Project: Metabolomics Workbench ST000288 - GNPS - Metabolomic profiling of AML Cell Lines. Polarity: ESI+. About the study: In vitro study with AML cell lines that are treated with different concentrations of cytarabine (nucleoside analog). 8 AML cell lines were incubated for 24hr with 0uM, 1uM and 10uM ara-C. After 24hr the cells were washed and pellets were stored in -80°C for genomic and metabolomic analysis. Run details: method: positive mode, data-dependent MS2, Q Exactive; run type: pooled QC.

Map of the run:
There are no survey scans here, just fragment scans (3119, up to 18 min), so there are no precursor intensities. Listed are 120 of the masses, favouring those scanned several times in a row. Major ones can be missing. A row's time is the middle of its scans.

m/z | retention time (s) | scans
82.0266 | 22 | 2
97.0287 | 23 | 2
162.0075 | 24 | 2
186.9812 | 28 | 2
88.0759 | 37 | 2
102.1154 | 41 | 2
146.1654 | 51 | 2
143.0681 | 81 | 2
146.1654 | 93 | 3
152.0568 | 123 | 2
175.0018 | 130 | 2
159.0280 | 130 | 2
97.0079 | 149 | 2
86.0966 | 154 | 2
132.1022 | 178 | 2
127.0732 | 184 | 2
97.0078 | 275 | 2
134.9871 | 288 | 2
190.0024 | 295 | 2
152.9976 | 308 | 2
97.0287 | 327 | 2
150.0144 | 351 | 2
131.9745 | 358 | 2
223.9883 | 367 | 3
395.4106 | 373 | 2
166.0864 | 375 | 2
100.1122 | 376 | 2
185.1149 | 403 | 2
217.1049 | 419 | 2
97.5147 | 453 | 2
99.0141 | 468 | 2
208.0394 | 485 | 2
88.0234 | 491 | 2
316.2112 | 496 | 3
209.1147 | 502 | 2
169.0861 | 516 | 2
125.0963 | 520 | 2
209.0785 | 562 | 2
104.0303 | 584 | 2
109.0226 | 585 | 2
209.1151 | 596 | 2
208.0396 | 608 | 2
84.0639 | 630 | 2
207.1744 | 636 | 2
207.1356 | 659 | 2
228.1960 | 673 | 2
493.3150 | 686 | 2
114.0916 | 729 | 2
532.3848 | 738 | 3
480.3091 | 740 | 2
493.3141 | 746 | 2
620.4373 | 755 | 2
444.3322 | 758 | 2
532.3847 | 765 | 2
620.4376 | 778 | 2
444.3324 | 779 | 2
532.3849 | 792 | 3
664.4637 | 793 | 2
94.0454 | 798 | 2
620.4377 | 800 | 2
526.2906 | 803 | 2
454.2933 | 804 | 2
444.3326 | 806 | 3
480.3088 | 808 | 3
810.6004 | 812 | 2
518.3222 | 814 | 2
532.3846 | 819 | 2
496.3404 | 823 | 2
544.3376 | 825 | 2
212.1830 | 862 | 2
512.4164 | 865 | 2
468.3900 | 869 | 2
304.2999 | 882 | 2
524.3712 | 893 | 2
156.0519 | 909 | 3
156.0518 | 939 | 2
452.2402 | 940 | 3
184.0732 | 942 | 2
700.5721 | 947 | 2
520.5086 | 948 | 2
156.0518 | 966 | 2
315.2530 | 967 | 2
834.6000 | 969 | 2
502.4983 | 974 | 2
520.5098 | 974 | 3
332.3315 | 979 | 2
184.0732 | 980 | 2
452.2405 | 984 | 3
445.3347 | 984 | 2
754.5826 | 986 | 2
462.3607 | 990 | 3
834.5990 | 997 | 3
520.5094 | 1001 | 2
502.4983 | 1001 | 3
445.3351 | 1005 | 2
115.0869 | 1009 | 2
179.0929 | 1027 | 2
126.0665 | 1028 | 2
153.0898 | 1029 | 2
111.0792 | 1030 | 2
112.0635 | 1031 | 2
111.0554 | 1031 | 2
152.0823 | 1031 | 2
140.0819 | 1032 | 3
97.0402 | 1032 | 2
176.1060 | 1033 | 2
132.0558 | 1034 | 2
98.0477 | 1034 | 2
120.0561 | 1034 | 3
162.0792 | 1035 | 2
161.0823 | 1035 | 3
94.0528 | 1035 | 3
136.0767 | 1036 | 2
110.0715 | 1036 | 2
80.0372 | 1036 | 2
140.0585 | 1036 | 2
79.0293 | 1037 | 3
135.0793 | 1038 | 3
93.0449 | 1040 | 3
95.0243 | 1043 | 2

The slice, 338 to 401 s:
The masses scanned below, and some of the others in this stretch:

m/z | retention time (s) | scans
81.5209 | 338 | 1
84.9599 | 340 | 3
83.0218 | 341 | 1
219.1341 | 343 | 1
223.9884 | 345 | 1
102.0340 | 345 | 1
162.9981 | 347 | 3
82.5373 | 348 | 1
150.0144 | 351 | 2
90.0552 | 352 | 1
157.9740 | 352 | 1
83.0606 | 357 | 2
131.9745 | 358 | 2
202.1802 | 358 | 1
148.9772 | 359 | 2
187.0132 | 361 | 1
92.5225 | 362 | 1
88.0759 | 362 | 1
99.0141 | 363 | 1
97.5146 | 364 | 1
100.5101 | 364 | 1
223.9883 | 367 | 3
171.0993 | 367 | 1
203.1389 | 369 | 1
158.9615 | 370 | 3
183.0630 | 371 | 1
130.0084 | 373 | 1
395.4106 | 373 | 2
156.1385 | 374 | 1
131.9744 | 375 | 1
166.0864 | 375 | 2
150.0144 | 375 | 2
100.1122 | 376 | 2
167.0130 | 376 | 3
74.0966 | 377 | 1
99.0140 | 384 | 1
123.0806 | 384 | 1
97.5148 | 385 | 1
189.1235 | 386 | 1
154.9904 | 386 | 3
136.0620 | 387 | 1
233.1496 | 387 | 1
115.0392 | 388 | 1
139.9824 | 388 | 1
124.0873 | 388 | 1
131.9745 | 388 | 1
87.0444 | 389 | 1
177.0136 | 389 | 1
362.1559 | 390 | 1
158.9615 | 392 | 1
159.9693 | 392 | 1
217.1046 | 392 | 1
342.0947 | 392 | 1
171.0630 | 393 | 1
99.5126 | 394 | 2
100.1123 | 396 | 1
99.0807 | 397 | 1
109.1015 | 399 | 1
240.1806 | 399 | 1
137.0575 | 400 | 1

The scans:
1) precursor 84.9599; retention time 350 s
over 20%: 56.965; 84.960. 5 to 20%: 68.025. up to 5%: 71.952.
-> Reads as inorganic or metal-containing ion. Confidence 0.80.

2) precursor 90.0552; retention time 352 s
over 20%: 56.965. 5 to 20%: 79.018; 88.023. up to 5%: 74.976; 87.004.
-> Ion formula probably C3H8NO2+. Some main peaks are unassigned, so the spectrum may be mixed.

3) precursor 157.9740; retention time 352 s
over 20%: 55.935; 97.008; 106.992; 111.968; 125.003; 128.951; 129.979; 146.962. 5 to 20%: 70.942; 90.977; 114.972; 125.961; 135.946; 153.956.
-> Reads as inorganic or metal-containing ion. Confidence 0.80.

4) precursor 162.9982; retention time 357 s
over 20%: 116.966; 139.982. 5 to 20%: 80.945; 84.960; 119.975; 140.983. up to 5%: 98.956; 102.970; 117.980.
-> Reads as inorganic or metal-containing ion. Confidence 0.80.

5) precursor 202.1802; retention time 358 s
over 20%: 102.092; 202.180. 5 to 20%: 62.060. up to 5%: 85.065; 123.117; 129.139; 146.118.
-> [M+H]+ of C11H23NO2, probably 4-Hydroxy-1-(2-hydroxyethyl)-2,2,6,6-tetramethylpiperidine, CC1(C)CC(O)CC(C)(C)N1CCO. Confidence 0.78.
Peak formulas, by exact mass:
m/z 62.060 C2H8NO+
m/z 85.065 C5H9O+
m/z 102.092 C5H12NO+
m/z 123.117 C9H15+
m/z 202.180 C11H24NO2+ (precursor)
Chance of each structure for C11H23NO2 [M+H]+:
4-Hydroxy-1-(2-hydroxyethyl)-2,2,6,6-tetramethylpiperidine, CC1(C)CC(O)CC(C)(C)N1CCO, p=0.78
1-(2-hydroxyethyl)-2,2,5,6-tetramethylpiperidin-4-ol, CC1C(O)CC(C)(C)N(CCO)C1C, p=0.04
1-(2-hydroxyethyl)-2,2,5,5-tetramethylpiperidin-4-ol, CC1(C)CN(CCO)C(C)(C)CC1O, p=0.04
other, p=0.14

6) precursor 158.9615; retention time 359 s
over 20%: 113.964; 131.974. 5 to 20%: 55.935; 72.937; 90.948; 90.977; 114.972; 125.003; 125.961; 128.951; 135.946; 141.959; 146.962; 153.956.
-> Reads as salt cluster ion. Confidence 0.80.

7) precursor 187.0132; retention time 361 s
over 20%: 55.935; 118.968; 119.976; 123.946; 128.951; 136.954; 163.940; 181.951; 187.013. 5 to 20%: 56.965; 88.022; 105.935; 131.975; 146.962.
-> Reads as inorganic or metal-containing ion. Confidence 0.65.

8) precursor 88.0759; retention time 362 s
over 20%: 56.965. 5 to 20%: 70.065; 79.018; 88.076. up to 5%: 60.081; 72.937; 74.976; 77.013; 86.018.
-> Ion formula probably C4H10NO+. Some main peaks are unassigned, so the spectrum may be mixed.

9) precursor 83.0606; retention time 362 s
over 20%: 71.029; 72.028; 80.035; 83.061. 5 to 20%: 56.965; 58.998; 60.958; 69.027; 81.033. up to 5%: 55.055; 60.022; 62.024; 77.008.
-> Likely formula C4H6N2 ([M+H]+, ion C4H7N2+). Some main peaks are unassigned, so the spectrum may be mixed.

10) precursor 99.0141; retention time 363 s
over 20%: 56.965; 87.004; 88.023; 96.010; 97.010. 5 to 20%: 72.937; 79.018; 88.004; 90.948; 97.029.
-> No annotation.

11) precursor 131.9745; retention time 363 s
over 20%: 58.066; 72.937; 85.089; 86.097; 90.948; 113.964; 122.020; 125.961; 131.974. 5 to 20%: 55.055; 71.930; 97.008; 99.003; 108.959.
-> Reads as inorganic or metal-containing ion. A better scan would help confirm this. Confidence 0.78.

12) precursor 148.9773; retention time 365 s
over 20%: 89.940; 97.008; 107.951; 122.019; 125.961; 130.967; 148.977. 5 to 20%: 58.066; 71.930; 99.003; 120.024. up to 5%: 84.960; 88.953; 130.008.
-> Probably not a sample metabolite as such: iron adduct ion, FeC2H7NO3+. Confidence 0.97.

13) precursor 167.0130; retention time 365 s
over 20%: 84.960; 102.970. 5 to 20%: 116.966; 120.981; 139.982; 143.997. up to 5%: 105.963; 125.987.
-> Reads as inorganic or metal-containing ion. Confidence 0.80.

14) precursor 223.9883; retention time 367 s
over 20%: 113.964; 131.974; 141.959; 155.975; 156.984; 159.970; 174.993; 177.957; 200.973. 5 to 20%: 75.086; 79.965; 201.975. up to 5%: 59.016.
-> Reads as inorganic or metal-containing ion. Confidence 0.80.

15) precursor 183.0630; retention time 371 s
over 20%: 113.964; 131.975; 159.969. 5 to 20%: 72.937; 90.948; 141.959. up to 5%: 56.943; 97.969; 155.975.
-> Ion formula probably C7H12NaO4+. Some main peaks are unassigned, so the spectrum may be mixed.

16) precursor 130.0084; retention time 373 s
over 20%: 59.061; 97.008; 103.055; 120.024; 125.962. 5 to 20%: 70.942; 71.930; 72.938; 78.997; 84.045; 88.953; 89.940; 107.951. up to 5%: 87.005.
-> Unknown.

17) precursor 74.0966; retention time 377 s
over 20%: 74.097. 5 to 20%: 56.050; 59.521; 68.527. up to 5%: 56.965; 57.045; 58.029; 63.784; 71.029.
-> Ion formula probably C4H12N+.

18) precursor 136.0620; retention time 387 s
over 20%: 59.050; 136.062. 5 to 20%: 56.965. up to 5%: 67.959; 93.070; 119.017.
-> Unassigned.

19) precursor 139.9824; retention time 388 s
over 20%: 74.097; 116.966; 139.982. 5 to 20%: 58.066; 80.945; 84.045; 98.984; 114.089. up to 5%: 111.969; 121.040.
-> Reads as inorganic or metal-containing ion. Confidence 0.80.

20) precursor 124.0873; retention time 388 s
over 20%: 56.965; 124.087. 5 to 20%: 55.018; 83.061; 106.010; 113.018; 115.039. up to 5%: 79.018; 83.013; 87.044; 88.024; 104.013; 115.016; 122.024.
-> Ion formula probably C6H10N3+. This ion alone may not settle the call.

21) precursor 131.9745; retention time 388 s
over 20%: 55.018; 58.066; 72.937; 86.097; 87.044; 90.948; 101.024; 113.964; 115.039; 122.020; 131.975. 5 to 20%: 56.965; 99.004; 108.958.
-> Mass differences fit H2O to 113.964.

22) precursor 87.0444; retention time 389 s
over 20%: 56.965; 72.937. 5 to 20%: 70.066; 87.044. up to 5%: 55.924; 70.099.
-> Ion formula probably C4H7O2+. May be an in-source fragment. Some main peaks are unassigned, so the spectrum may be mixed.

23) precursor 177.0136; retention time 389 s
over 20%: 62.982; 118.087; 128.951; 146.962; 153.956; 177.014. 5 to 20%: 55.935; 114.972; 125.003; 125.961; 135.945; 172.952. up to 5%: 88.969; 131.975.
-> Reads as inorganic or metal-containing ion. Confidence 0.80.

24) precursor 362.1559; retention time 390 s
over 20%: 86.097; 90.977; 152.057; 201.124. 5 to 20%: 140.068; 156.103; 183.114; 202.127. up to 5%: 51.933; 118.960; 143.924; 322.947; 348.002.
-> Ion formula probably C14H24N3O8+. Confidence 0.74.
Peak formulas, by exact mass:
m/z 86.097 C5H12N+
m/z 156.103 C8H14NO2+
m/z 183.114 C9H15N2O2+
m/z 201.124 C9H17N2O3+
Chance of each structure for C14H23N3O8 [M+H]+:
Asp-Ile-Asp, CCC(C)C(NC(=O)C(N)CC(=O)O)C(=O)NC(CC(=O)O)C(=O)O, p=0.13
Asp-Leu-Asp, CC(C)CC(NC(=O)C(N)CC(=O)O)C(=O)NC(CC(=O)O)C(=O)O, p=0.11
Leu-Asp-Asp, CC(C)CC(N)C(=O)NC(CC(=O)O)C(=O)NC(CC(=O)O)C(=O)O, p=0.10
Ile-Asp-Asp, CCC(C)C(N)C(=O)NC(CC(=O)O)C(=O)NC(CC(=O)O)C(=O)O, p=0.08
other, p=0.58

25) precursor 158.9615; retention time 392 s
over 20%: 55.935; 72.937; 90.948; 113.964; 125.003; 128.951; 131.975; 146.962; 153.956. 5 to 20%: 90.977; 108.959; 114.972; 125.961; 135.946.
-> Reads as salt cluster ion. Confidence 0.80.

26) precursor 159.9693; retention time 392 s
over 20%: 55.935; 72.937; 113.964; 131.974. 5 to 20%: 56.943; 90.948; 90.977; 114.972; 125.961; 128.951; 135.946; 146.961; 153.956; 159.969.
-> Reads as inorganic or metal-containing ion. Confidence 0.80.

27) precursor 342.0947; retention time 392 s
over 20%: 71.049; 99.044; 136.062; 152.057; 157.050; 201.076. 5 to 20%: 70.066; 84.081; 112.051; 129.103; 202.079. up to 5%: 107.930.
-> Mass differences fit C2H8NO4P to 201.076.

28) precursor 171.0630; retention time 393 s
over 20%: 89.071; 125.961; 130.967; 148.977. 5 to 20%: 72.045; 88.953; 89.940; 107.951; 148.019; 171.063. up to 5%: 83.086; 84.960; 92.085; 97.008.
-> Ion formula probably C6H12NaO4+. The call may need more than this one scan. Some main peaks are unassigned, so the spectrum may be mixed.

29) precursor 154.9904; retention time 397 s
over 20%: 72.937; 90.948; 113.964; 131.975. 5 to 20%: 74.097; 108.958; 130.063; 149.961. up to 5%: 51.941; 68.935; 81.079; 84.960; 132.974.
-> Reads as inorganic or metal-containing ion. Confidence 0.80.

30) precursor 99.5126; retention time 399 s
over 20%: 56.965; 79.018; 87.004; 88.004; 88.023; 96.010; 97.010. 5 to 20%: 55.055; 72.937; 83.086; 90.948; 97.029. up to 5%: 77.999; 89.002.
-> No annotation.

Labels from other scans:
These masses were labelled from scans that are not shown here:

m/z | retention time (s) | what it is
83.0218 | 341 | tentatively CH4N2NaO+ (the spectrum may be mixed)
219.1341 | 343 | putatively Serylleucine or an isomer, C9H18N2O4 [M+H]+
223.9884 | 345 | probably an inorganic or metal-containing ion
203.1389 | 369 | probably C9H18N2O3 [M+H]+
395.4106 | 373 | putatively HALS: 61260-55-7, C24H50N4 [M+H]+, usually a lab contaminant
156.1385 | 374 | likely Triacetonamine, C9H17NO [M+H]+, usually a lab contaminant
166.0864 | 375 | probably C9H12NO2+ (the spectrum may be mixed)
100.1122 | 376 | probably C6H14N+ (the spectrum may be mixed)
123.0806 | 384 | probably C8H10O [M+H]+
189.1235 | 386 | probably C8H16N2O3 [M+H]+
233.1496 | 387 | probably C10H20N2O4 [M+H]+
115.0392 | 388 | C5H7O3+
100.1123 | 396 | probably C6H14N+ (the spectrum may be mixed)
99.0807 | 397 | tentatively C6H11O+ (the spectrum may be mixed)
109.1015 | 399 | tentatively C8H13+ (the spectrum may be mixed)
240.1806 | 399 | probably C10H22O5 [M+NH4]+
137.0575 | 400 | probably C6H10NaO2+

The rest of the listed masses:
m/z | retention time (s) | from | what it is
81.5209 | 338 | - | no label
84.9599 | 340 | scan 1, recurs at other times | probably an inorganic or metal-containing ion (perhaps background, or a peak's tail)
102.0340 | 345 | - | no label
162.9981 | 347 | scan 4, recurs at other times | probably an inorganic or metal-containing ion (perhaps background, or a peak's tail)
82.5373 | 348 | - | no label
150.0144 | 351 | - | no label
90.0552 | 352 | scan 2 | tentatively C3H8NO2+ (the spectrum may be mixed)
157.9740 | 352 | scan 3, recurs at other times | probably an inorganic or metal-containing ion (perhaps background, or a peak's tail)
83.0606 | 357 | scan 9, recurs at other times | probably C4H6N2 [M+H]+ (the spectrum may be mixed) (perhaps background, or a peak's tail)
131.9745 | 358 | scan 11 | probably an inorganic or metal-containing ion
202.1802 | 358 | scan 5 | likely 4-Hydroxy-1-(2-hydroxyethyl)-2,2,6,6-tetramethylpiperidine, C11H23NO2 [M+H]+, usually a lab contaminant
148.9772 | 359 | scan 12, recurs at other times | probably an iron adduct ion (perhaps background, or a peak's tail)
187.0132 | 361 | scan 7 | probably an inorganic or metal-containing ion
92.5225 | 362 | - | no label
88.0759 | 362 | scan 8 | tentatively C4H10NO+ (the spectrum may be mixed)
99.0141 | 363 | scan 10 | no label
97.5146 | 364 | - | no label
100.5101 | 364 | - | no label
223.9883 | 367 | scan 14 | probably an inorganic or metal-containing ion
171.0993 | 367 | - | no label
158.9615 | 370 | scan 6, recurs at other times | probably a salt cluster ion (perhaps background, or a peak's tail)
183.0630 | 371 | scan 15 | tentatively C7H12NaO4+ (the spectrum may be mixed)
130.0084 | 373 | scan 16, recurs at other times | no label (perhaps background, or a peak's tail)
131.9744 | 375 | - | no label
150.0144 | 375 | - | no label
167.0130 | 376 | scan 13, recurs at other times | probably an inorganic or metal-containing ion (perhaps background, or a peak's tail)
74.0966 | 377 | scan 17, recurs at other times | tentatively C4H12N+ (perhaps background, or a peak's tail)
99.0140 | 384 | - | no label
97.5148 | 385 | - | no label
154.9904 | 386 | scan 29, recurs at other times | probably an inorganic or metal-containing ion (perhaps background, or a peak's tail)
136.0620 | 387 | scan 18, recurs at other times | no label (perhaps background, or a peak's tail)
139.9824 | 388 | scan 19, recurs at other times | probably an inorganic or metal-containing ion (perhaps background, or a peak's tail)
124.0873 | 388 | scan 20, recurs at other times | tentatively C6H10N3+ (perhaps background, or a peak's tail)
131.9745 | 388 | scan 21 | no label
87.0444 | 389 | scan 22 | tentatively C4H7O2+ (the spectrum may be mixed)
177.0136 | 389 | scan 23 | probably an inorganic or metal-containing ion
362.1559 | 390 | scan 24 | tentatively C14H24N3O8+
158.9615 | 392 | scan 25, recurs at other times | probably a salt cluster ion (perhaps background, or a peak's tail)
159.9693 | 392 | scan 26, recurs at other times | probably an inorganic or metal-containing ion (perhaps background, or a peak's tail)
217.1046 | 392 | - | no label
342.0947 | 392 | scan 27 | no label
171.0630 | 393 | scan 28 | tentatively C6H12NaO4+ (the spectrum may be mixed)
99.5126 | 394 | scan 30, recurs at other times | no label (perhaps background, or a peak's tail)